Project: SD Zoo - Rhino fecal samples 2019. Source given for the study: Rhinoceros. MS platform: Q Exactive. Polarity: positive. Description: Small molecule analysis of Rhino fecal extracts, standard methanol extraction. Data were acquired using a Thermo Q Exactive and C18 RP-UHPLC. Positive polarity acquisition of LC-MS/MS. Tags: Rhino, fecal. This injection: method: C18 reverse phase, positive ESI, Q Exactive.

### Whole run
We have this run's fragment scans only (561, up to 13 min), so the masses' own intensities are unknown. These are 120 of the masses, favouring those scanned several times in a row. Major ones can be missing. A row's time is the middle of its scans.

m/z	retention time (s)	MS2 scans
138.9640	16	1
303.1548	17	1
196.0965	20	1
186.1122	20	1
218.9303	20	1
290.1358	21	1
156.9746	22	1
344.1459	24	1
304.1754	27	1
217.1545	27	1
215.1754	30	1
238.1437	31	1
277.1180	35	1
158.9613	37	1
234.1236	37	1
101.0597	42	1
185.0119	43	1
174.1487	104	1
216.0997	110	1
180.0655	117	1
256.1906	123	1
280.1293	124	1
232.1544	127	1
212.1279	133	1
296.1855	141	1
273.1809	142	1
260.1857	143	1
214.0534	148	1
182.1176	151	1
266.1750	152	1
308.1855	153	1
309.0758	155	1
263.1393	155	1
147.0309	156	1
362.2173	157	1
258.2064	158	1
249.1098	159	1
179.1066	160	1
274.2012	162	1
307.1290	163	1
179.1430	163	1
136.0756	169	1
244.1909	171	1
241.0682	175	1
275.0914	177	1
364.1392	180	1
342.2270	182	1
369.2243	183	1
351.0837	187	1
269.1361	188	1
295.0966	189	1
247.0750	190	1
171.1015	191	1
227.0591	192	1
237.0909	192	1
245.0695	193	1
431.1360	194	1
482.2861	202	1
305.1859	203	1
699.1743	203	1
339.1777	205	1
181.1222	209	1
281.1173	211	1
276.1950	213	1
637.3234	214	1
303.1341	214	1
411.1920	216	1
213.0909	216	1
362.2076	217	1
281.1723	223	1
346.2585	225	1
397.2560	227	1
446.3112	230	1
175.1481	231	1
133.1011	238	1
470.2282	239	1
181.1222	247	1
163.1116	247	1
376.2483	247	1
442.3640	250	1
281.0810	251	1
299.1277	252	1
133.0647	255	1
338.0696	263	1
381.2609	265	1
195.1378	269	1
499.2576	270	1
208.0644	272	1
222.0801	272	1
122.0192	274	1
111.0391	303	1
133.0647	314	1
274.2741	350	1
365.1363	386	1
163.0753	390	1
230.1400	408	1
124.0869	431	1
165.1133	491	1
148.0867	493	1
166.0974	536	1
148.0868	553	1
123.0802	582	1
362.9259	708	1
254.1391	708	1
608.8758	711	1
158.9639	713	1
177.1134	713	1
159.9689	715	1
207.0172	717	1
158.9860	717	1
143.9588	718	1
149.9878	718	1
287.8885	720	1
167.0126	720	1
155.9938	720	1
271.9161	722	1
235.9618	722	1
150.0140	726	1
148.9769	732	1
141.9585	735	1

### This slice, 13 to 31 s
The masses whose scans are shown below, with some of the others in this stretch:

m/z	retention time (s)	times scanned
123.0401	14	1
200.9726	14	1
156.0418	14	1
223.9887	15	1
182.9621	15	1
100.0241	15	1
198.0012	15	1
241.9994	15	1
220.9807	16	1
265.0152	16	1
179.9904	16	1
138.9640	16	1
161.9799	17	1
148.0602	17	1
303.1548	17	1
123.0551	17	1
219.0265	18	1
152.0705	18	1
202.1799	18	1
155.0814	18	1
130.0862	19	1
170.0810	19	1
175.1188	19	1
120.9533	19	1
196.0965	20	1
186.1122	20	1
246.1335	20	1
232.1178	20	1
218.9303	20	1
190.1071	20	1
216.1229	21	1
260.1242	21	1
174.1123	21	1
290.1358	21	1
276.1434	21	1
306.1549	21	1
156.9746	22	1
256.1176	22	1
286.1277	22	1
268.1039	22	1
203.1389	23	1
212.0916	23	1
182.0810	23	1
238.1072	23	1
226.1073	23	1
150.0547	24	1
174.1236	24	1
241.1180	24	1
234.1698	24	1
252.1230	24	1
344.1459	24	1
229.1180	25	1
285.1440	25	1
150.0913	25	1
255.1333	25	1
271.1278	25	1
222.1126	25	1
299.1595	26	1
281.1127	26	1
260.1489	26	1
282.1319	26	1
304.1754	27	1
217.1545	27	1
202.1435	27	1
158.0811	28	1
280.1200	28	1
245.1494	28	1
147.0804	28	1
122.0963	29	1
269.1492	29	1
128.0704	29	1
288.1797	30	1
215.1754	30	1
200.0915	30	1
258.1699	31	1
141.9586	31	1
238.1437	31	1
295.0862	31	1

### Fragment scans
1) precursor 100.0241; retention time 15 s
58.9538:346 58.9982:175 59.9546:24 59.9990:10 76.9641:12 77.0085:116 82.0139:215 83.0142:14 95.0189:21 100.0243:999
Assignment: Probably not a sample metabolite as such: magnesium adduct ion, MgC2H6NO2+.

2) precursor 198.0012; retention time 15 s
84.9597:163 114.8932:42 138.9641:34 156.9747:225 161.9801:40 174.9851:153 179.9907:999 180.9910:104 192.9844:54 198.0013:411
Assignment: C5H5NNaO6+; most likely C5H5NO6 as [M+Na]+. No structure assigned.
Structure candidates for C5H5NO6 [M+Na]+, most likely first: N=C(C(=O)O)C(C(=O)O)C(=O)O (in silico), p=0.11 | O=C1NC(=O)C(O)(O)C(O)=C1O (in silico), p=0.04 | other, p=0.85
Annotated peaks: 198.0013 precursor | 179.9907 C5H3NNaO5+ | 156.9747 C3H2NaO6+

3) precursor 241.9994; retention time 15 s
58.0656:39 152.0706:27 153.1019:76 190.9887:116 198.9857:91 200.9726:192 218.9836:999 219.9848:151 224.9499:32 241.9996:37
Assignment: Likely inorganic or metal-containing ion.

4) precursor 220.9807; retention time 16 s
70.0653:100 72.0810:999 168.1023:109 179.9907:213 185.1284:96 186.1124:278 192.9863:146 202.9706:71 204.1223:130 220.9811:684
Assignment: Losses from the precursor: CO to 192.9863. Formula: undetermined. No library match.

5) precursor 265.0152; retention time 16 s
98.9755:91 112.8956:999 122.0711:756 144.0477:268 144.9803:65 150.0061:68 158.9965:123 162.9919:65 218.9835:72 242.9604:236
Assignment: Formula: undetermined. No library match.

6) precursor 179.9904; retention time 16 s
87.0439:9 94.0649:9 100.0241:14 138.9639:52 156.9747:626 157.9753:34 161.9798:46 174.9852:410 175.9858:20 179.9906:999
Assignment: Likely inorganic or metal-containing ion.

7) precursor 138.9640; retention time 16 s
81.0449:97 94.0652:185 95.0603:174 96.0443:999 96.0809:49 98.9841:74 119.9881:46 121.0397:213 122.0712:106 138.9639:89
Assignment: Formula: undetermined. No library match.

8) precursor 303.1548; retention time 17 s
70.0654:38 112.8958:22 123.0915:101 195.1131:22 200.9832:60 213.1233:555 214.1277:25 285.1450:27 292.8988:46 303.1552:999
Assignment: Ion formula C13H23N2O6+; adduct and structure open. This scan alone may not settle the call.
Annotated peaks: 303.1552 precursor | 285.1450 C13H21N2O5+ | 213.1233 C10H17N2O3+ | 123.0915 C7H11N2+ | 70.0654 C4H8N+

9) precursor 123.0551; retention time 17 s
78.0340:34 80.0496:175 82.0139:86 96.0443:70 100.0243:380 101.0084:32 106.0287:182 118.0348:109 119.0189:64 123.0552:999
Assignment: [M+H]+ of C6H6N2O, probably Nicotinamide, NC(=O)c1cccnc1.

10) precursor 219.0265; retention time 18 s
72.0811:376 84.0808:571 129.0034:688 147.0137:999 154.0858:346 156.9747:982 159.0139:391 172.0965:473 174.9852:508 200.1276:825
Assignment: Formula: undetermined. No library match.

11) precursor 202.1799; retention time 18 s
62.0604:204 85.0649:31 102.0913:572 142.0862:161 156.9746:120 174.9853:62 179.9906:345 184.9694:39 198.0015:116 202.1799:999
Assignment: Likely 4-Hydroxy-1-(2-hydroxyethyl)-2,2,6,6-tetramethylpiperidine, CC1(C)CC(O)CC(C)(C)N1CCO or a close isomer (C11H23NO2, [M+H]+).

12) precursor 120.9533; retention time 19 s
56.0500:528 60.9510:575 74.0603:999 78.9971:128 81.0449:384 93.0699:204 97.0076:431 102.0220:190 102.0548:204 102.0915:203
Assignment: Formula: undetermined. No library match.

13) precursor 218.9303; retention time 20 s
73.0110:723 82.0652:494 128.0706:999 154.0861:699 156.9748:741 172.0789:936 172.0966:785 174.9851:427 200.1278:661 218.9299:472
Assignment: Formula: undetermined. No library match.

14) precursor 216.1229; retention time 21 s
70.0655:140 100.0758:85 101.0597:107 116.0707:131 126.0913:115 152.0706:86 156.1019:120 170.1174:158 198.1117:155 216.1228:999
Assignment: Ion formula C10H18NO4+; adduct and structure open. Likely class: Carboxylic acids and derivatives.
Annotated peaks: 216.1228 precursor | 198.1117 C10H16NO3+ | 170.1174 C9H16NO2+ | 156.1019 C8H14NO2+ | 152.0706 C8H10NO2+ | 126.0913 C7H12NO+ | 116.0707 C5H10NO2+ | 101.0597 C5H9O2+ | 100.0758 C5H10NO+ | 70.0655 C4H8N+

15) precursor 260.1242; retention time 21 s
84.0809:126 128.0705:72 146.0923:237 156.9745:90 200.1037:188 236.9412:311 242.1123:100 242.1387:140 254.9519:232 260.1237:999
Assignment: C10H18N3O5+; most likely C10H17N3O5 as [M+H]+. No structure assigned. Likely class: Carboxylic acids and derivatives. This scan alone may not settle the call.
Annotated peaks: 260.1237 precursor | 200.1037 C8H14N3O3+ | 146.0923 C5H12N3O2+ | 128.0705 C6H10NO2+ | 84.0809 C5H10N+

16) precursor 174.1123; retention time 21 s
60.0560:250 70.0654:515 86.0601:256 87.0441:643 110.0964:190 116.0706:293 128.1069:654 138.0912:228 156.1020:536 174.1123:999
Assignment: Ion formula C8H16NO3+; adduct and structure open.
Annotated peaks: 174.1123 precursor | 156.1020 C8H14NO2+ | 138.0912 C8H12NO+ | 128.1069 C7H14NO+ | 116.0706 C5H10NO2+ | 110.0964 C7H12N+ | 87.0441 C4H7O2+ | 86.0601 C4H8NO+ | 70.0654 C4H8N+

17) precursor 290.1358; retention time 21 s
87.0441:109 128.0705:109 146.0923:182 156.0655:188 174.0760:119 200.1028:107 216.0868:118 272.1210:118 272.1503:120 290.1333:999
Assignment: Small ions: 174.0760 C7H12NO4+, 156.0655 C7H10NO3+, 146.0923 C5H12N3O2+, 128.0705 C6H10NO2+, 87.0441 C4H7O2+. Formula: undetermined. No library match.

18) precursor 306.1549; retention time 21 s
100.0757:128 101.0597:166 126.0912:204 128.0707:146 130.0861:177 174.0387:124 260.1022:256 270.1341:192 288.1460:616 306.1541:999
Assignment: Ion formula C13H24NO7+; adduct and structure open.
Annotated peaks: 306.1541 precursor | 270.1341 C13H20NO5+ | 174.0387 C6H8NO5+ | 130.0861 C6H12NO2+ | 128.0707 C6H10NO2+ | 126.0912 C7H12NO+ | 101.0597 C5H9O2+ | 100.0757 C5H10NO+

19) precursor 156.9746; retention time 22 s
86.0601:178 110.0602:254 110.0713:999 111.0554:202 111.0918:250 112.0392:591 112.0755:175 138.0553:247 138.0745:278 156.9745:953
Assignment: Formula: undetermined. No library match.

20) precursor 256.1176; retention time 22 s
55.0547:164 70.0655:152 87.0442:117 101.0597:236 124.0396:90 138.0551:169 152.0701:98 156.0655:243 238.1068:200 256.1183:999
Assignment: C12H18NO5+; most likely C12H17NO5 as [M+H]+. No structure assigned.
Annotated peaks: 256.1183 precursor | 238.1068 C12H16NO4+ | 156.0655 C7H10NO3+ | 152.0701 C8H10NO2+ | 138.0551 C7H8NO2+ | 124.0396 C6H6NO2+ | 101.0597 C5H9O2+ | 87.0442 C4H7O2+ | 70.0655 C4H8N+ | 55.0547 C4H7+

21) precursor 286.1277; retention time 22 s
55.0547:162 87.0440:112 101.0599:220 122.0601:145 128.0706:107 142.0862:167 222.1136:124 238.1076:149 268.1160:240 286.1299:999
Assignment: Tentative composition C13H20NO6+.
Annotated peaks: 286.1299 precursor | 238.1076 C12H16NO4+ | 142.0862 C7H12NO2+ | 128.0706 C6H10NO2+ | 122.0601 C7H8NO+ | 101.0599 C5H9O2+ | 87.0440 C4H7O2+ | 55.0547 C4H7+

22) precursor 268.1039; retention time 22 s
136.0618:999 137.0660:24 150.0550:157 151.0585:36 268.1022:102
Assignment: [M+H]+ of C10H13N5O4, probably Adenosine, Nc1ncnc2c1ncn2C1OC(CO)C(O)C1O. Likely class: Purine nucleosides.
Structure candidates for C10H13N5O4 [M+H]+, most likely first: Adenosine, Nc1ncnc2c1ncn2C1OC(CO)C(O)C1O, p=0.76 | other, p=0.24
Annotated peaks: 268.1022 precursor | 150.0550 C8H8NO2+ | 136.0618 C5H6N5+ protonated adenine

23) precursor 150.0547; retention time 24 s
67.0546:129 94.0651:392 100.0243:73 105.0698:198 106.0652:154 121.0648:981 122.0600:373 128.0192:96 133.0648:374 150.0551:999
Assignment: Ion formula C8H8NO2+; adduct and structure open.

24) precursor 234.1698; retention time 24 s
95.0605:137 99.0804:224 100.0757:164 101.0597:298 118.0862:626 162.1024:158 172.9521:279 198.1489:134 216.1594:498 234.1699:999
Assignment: C11H24NO4+; most likely C11H23NO4 as [M+H]+. No structure assigned.
Annotated peaks: 234.1699 precursor | 216.1594 C11H22NO3+ | 198.1489 C11H20NO2+ | 118.0862 C5H12NO2+ | 101.0597 C5H9O2+ | 100.0757 C5H10NO+ | 99.0804 C6H11O+

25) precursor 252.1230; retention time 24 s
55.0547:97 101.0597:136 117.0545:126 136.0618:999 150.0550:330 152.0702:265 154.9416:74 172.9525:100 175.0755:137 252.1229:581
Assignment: Tentative composition C13H18NO4+. This scan alone may not settle the call.

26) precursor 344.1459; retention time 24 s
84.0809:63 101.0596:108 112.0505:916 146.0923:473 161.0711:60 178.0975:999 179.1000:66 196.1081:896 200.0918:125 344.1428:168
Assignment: Small ions: 146.0923 C5H12N3O2+, 112.0505 C4H6N3O+, 101.0596 C5H9O2+, 84.0809 C5H10N+. Candidate ion formulas, none certain: C14H22N3O7+, score 0.09. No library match.

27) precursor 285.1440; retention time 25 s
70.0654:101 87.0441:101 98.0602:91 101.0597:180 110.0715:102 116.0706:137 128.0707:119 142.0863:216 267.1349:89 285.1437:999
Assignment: Tentative composition C13H21N2O5+. Likely class: Carboxylic acids and derivatives. This scan alone may not settle the call.
Annotated peaks: 285.1437 precursor | 267.1349 C13H19N2O4+ | 142.0863 C7H12NO2+ | 128.0707 C6H10NO2+ | 116.0706 C5H10NO2+ | 101.0597 C5H9O2+ | 98.0602 C5H8NO+ | 87.0441 C4H7O2+ | 70.0654 C4H8N+

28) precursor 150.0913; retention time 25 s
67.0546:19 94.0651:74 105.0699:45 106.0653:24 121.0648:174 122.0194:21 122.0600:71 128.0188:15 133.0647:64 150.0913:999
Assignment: Ion formula C9H12NO+; adduct and structure open.
Annotated peaks: 150.0913 precursor | 133.0647 C9H9O+ | 122.0600 C7H8NO+ | 121.0648 C8H9O+ | 106.0653 C7H8N+ | 105.0699 C8H9+ | 94.0651 C6H8N+ | 67.0546 C5H7+

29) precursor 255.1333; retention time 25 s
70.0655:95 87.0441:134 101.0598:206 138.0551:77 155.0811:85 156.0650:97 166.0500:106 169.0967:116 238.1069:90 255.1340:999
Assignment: Ion formula C12H19N2O4+; adduct and structure open. This scan alone may not settle the call.
Annotated peaks: 255.1340 precursor | 238.1069 C12H16NO4+ | 169.0967 C8H13N2O2+ | 166.0500 C8H8NO3+ | 156.0650 C7H10NO3+ | 155.0811 C7H11N2O2+ | 138.0551 C7H8NO2+ | 101.0598 C5H9O2+ | 87.0441 C4H7O2+ | 70.0655 C4H8N+

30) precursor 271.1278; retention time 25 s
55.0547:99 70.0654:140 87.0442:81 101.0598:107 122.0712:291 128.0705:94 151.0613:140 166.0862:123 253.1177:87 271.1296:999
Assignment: Tentative composition C12H19N2O5+. This scan alone may not settle the call.
Annotated peaks: 271.1296 precursor | 253.1177 C12H17N2O4+ | 166.0862 C9H12NO2+ | 128.0705 C6H10NO2+ | 101.0598 C5H9O2+ | 87.0442 C4H7O2+ | 70.0654 C4H8N+ | 55.0547 C4H7+

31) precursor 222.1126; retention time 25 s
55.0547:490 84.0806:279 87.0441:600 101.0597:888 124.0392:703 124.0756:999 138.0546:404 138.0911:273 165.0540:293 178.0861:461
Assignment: C12H16NO3+; most likely C12H15NO3 as [M+H]+. No structure assigned.
Annotated peaks: 178.0861 C10H12NO2+ | 165.0540 C9H9O3+ | 138.0911 C8H12NO+ | 138.0546 C7H8NO2+ | 124.0756 C7H10NO+ | 124.0392 C6H6NO2+ | 101.0597 C5H9O2+ | 87.0441 C4H7O2+ | 84.0806 C5H10N+ | 55.0547 C4H7+

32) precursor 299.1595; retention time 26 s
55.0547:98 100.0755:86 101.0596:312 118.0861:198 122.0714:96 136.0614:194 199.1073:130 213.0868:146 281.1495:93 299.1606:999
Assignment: Tentative composition C14H23N2O5+. This scan alone may not settle the call.
Annotated peaks: 299.1606 precursor | 281.1495 C14H21N2O4+ | 213.0868 C9H13N2O4+ | 199.1073 C9H15N2O3+ | 118.0861 C5H12NO2+ | 101.0596 C5H9O2+ | 100.0755 C5H10NO+ | 55.0547 C4H7+

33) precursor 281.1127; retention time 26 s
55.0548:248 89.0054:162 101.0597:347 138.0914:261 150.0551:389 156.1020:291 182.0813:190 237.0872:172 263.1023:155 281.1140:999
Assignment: Ion formula C13H17N2O5+; adduct and structure open.
Annotated peaks: 281.1140 precursor | 263.1023 C13H15N2O4+ | 237.0872 C11H13N2O4+ | 182.0813 C9H12NO3+ | 156.1020 C8H14NO2+ | 150.0551 C8H8NO2+ | 138.0914 C8H12NO+ | 101.0597 C5H9O2+ | 55.0548 C4H7+

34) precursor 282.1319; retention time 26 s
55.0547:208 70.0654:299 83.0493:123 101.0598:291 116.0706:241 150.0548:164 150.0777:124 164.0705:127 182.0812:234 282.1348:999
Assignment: Small ions: 150.0777 C6H8N5+, 116.0706 C5H10NO2+, 101.0598 C5H9O2+, 83.0493 C5H7O+, 70.0654 C4H8N+, 55.0547 C4H7+. Possible markers: 70.0654 (proline immonium). Formula: undetermined. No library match.

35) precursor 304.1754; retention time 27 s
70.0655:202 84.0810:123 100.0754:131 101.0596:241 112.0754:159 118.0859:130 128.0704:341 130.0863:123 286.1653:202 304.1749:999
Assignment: Ion formula C14H26NO6+; adduct and structure open.
Annotated peaks: 304.1749 precursor | 286.1653 C14H24NO5+ | 130.0863 C6H12NO2+ | 128.0704 C6H10NO2+ | 118.0859 C5H12NO2+ | 112.0754 C6H10NO+ | 101.0596 C5H9O2+ | 100.0754 C5H10NO+ | 84.0810 C5H10N+ | 70.0655 C4H8N+

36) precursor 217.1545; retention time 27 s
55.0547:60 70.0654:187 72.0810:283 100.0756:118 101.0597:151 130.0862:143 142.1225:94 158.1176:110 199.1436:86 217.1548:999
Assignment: Ion formula C10H21N2O3+; adduct and structure open.
Annotated peaks: 217.1548 precursor | 199.1436 C10H19N2O2+ | 158.1176 C8H16NO2+ | 142.1225 C8H16NO+ | 130.0862 C6H12NO2+ | 101.0597 C5H9O2+ | 100.0756 C5H10NO+ | 72.0810 C4H10N+ | 70.0654 C4H8N+ | 55.0547 C4H7+

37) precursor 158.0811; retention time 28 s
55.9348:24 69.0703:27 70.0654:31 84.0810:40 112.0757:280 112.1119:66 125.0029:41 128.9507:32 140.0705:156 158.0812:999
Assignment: C7H12NO3+; most likely C7H11NO3 as [M+H]+. No structure assigned.
Annotated peaks: 158.0812 precursor | 140.0705 C7H10NO2+ | 112.0757 C6H10NO+ | 84.0810 C5H10N+ | 70.0654 C4H8N+ | 69.0703 C5H9+

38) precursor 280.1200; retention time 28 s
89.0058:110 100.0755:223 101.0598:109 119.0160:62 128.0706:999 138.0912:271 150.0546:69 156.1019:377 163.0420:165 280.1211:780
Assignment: Small ions: 156.1019 C8H14NO2+, 138.0912 C8H12NO+, 128.0706 C6H10NO2+, 101.0598 C5H9O2+, 100.0755 C5H10NO+. Formula: undetermined. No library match.

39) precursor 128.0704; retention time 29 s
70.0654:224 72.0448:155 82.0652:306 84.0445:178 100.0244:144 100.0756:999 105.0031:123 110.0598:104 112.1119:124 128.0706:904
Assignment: Ion formula C6H10NO2+; adduct and structure open.
Annotated peaks: 128.0706 precursor | 110.0598 C6H8NO+ | 100.0756 C5H10NO+ | 84.0445 C4H6NO+ | 82.0652 C5H8N+ | 72.0448 C3H6NO+ | 70.0654 C4H8N+

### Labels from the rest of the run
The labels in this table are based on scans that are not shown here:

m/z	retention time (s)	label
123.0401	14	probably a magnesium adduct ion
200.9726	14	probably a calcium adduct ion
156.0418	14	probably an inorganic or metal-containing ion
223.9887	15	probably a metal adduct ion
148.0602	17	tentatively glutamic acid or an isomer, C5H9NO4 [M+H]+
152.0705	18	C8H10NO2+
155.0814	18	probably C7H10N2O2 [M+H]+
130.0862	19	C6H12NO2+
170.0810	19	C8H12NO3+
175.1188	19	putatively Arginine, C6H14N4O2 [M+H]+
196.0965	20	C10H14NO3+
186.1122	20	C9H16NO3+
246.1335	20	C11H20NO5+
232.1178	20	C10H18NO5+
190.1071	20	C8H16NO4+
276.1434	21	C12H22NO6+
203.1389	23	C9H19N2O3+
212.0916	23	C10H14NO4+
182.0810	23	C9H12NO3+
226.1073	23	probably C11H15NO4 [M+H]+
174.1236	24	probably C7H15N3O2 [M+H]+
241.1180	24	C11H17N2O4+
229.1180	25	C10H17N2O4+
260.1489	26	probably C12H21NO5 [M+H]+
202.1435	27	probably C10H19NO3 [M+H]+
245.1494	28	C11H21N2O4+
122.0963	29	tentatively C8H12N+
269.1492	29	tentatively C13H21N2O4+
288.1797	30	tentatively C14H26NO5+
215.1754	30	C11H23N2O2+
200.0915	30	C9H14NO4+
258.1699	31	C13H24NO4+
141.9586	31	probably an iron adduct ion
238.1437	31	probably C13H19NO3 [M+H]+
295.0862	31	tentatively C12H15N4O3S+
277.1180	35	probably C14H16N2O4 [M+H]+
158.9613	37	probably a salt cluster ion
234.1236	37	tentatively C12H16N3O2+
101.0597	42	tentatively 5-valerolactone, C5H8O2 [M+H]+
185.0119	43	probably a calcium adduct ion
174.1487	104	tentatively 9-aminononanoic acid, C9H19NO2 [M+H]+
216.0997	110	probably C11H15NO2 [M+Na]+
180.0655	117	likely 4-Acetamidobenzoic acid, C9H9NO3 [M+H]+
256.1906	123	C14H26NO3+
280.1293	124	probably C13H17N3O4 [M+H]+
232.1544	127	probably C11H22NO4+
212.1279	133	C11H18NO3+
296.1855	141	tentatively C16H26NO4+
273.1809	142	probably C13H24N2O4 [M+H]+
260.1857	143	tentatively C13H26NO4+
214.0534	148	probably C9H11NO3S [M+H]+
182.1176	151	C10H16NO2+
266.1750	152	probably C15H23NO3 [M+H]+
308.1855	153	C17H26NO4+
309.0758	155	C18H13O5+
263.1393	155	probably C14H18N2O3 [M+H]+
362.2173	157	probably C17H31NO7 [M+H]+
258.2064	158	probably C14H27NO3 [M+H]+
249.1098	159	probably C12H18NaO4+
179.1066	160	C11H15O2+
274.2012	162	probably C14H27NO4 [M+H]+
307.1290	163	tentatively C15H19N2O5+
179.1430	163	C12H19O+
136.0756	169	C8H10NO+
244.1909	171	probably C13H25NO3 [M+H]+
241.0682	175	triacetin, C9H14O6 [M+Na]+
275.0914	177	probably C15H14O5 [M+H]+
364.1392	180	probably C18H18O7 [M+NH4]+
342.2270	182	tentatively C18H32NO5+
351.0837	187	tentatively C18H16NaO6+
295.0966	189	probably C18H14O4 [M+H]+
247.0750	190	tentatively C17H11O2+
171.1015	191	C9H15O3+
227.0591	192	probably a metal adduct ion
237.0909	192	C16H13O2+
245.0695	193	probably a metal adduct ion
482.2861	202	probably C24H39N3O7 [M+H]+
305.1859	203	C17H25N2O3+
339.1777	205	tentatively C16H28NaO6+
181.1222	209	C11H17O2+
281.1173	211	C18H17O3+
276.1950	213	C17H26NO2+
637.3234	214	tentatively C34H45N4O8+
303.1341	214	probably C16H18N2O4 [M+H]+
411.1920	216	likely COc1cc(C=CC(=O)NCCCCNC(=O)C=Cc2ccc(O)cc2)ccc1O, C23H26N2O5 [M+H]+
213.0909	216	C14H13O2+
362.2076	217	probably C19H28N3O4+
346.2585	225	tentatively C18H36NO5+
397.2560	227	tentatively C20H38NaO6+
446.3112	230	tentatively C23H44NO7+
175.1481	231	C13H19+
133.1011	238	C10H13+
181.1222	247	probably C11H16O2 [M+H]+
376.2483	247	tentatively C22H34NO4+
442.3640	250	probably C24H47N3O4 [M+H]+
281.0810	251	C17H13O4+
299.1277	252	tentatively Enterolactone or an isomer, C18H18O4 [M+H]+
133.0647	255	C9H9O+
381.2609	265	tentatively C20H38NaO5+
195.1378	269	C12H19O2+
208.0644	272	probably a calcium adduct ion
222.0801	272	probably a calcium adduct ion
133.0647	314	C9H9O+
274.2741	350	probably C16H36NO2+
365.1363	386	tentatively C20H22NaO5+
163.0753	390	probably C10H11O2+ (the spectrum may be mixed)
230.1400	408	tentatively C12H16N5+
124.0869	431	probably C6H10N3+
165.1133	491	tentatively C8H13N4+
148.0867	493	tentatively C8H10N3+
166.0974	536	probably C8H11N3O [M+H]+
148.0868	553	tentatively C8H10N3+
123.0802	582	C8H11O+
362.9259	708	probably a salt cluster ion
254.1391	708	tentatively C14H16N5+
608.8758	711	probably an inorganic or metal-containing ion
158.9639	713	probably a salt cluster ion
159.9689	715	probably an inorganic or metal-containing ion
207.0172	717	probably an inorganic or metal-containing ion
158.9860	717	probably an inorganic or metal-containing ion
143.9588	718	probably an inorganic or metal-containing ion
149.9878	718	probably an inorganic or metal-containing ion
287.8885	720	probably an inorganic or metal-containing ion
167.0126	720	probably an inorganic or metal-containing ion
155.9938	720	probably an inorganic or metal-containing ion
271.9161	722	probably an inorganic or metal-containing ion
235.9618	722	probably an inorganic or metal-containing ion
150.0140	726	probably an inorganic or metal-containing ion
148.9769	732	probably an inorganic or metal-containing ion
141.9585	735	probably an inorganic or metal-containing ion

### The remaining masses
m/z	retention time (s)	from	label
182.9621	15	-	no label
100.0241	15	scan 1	probably a magnesium adduct ion
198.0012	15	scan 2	probably C5H5NO6 [M+Na]+
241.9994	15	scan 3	probably an inorganic or metal-containing ion
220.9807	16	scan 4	no label
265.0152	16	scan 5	no label
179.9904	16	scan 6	probably an inorganic or metal-containing ion
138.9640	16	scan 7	no label
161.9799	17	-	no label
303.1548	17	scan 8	probably C13H23N2O6+
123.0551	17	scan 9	likely Nicotinamide, C6H6N2O [M+H]+
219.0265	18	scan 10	no label
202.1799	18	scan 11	likely 4-Hydroxy-1-(2-hydroxyethyl)-2,2,6,6-tetramethylpiperidine or an isomer, C11H23NO2 [M+H]+, usually a lab contaminant
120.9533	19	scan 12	no label
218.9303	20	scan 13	no label
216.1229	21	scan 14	C10H18NO4+
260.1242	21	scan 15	probably C10H17N3O5 [M+H]+
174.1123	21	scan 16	C8H16NO3+
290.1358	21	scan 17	no label
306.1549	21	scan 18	C13H24NO7+
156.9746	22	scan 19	no label
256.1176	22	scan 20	probably C12H17NO5 [M+H]+
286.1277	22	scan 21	tentatively C13H20NO6+
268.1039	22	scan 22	likely Adenosine, C10H13N5O4 [M+H]+
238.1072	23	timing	probably [M+H-H2O]+ of the molecule that gives 256.1176 (C12H17NO5)
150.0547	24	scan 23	probably C8H8NO2+
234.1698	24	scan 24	probably C11H23NO4 [M+H]+
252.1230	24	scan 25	tentatively C13H18NO4+
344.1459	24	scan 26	no label
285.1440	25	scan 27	tentatively C13H21N2O5+
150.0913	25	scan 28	C9H12NO+
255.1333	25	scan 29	probably C12H19N2O4+
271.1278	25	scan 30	tentatively C12H19N2O5+
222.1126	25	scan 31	probably C12H15NO3 [M+H]+
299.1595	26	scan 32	tentatively C14H23N2O5+
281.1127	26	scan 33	C13H17N2O5+
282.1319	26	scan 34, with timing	probably [M+Na]+ of the molecule that gives 260.1489 (C12H21NO5)
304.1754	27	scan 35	C14H26NO6+
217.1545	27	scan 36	C10H21N2O3+
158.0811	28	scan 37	probably C7H11NO3 [M+H]+
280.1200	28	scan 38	no label
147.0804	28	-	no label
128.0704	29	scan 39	C6H10NO2+
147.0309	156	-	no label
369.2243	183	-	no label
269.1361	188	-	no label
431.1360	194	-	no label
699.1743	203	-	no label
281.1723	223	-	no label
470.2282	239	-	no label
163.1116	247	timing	probably [M+H-H2O]+ of the molecule that gives 181.1222 (C11H16O2)
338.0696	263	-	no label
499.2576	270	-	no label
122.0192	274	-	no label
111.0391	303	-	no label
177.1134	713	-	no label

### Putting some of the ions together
- At 22 s, 2 masses probably come from one molecule, C12H17NO5: 256.1176 [M+H]+ and 238.1072 [M+H-H2O]+.
- At 26 s, 2 masses probably come from one molecule, C12H21NO5: 260.1489 [M+H]+ and 282.1319 [M+Na]+.
- At 247 s, 2 masses probably come from one molecule, C11H16O2: 181.1222 [M+H]+ and 163.1116 [M+H-H2O]+.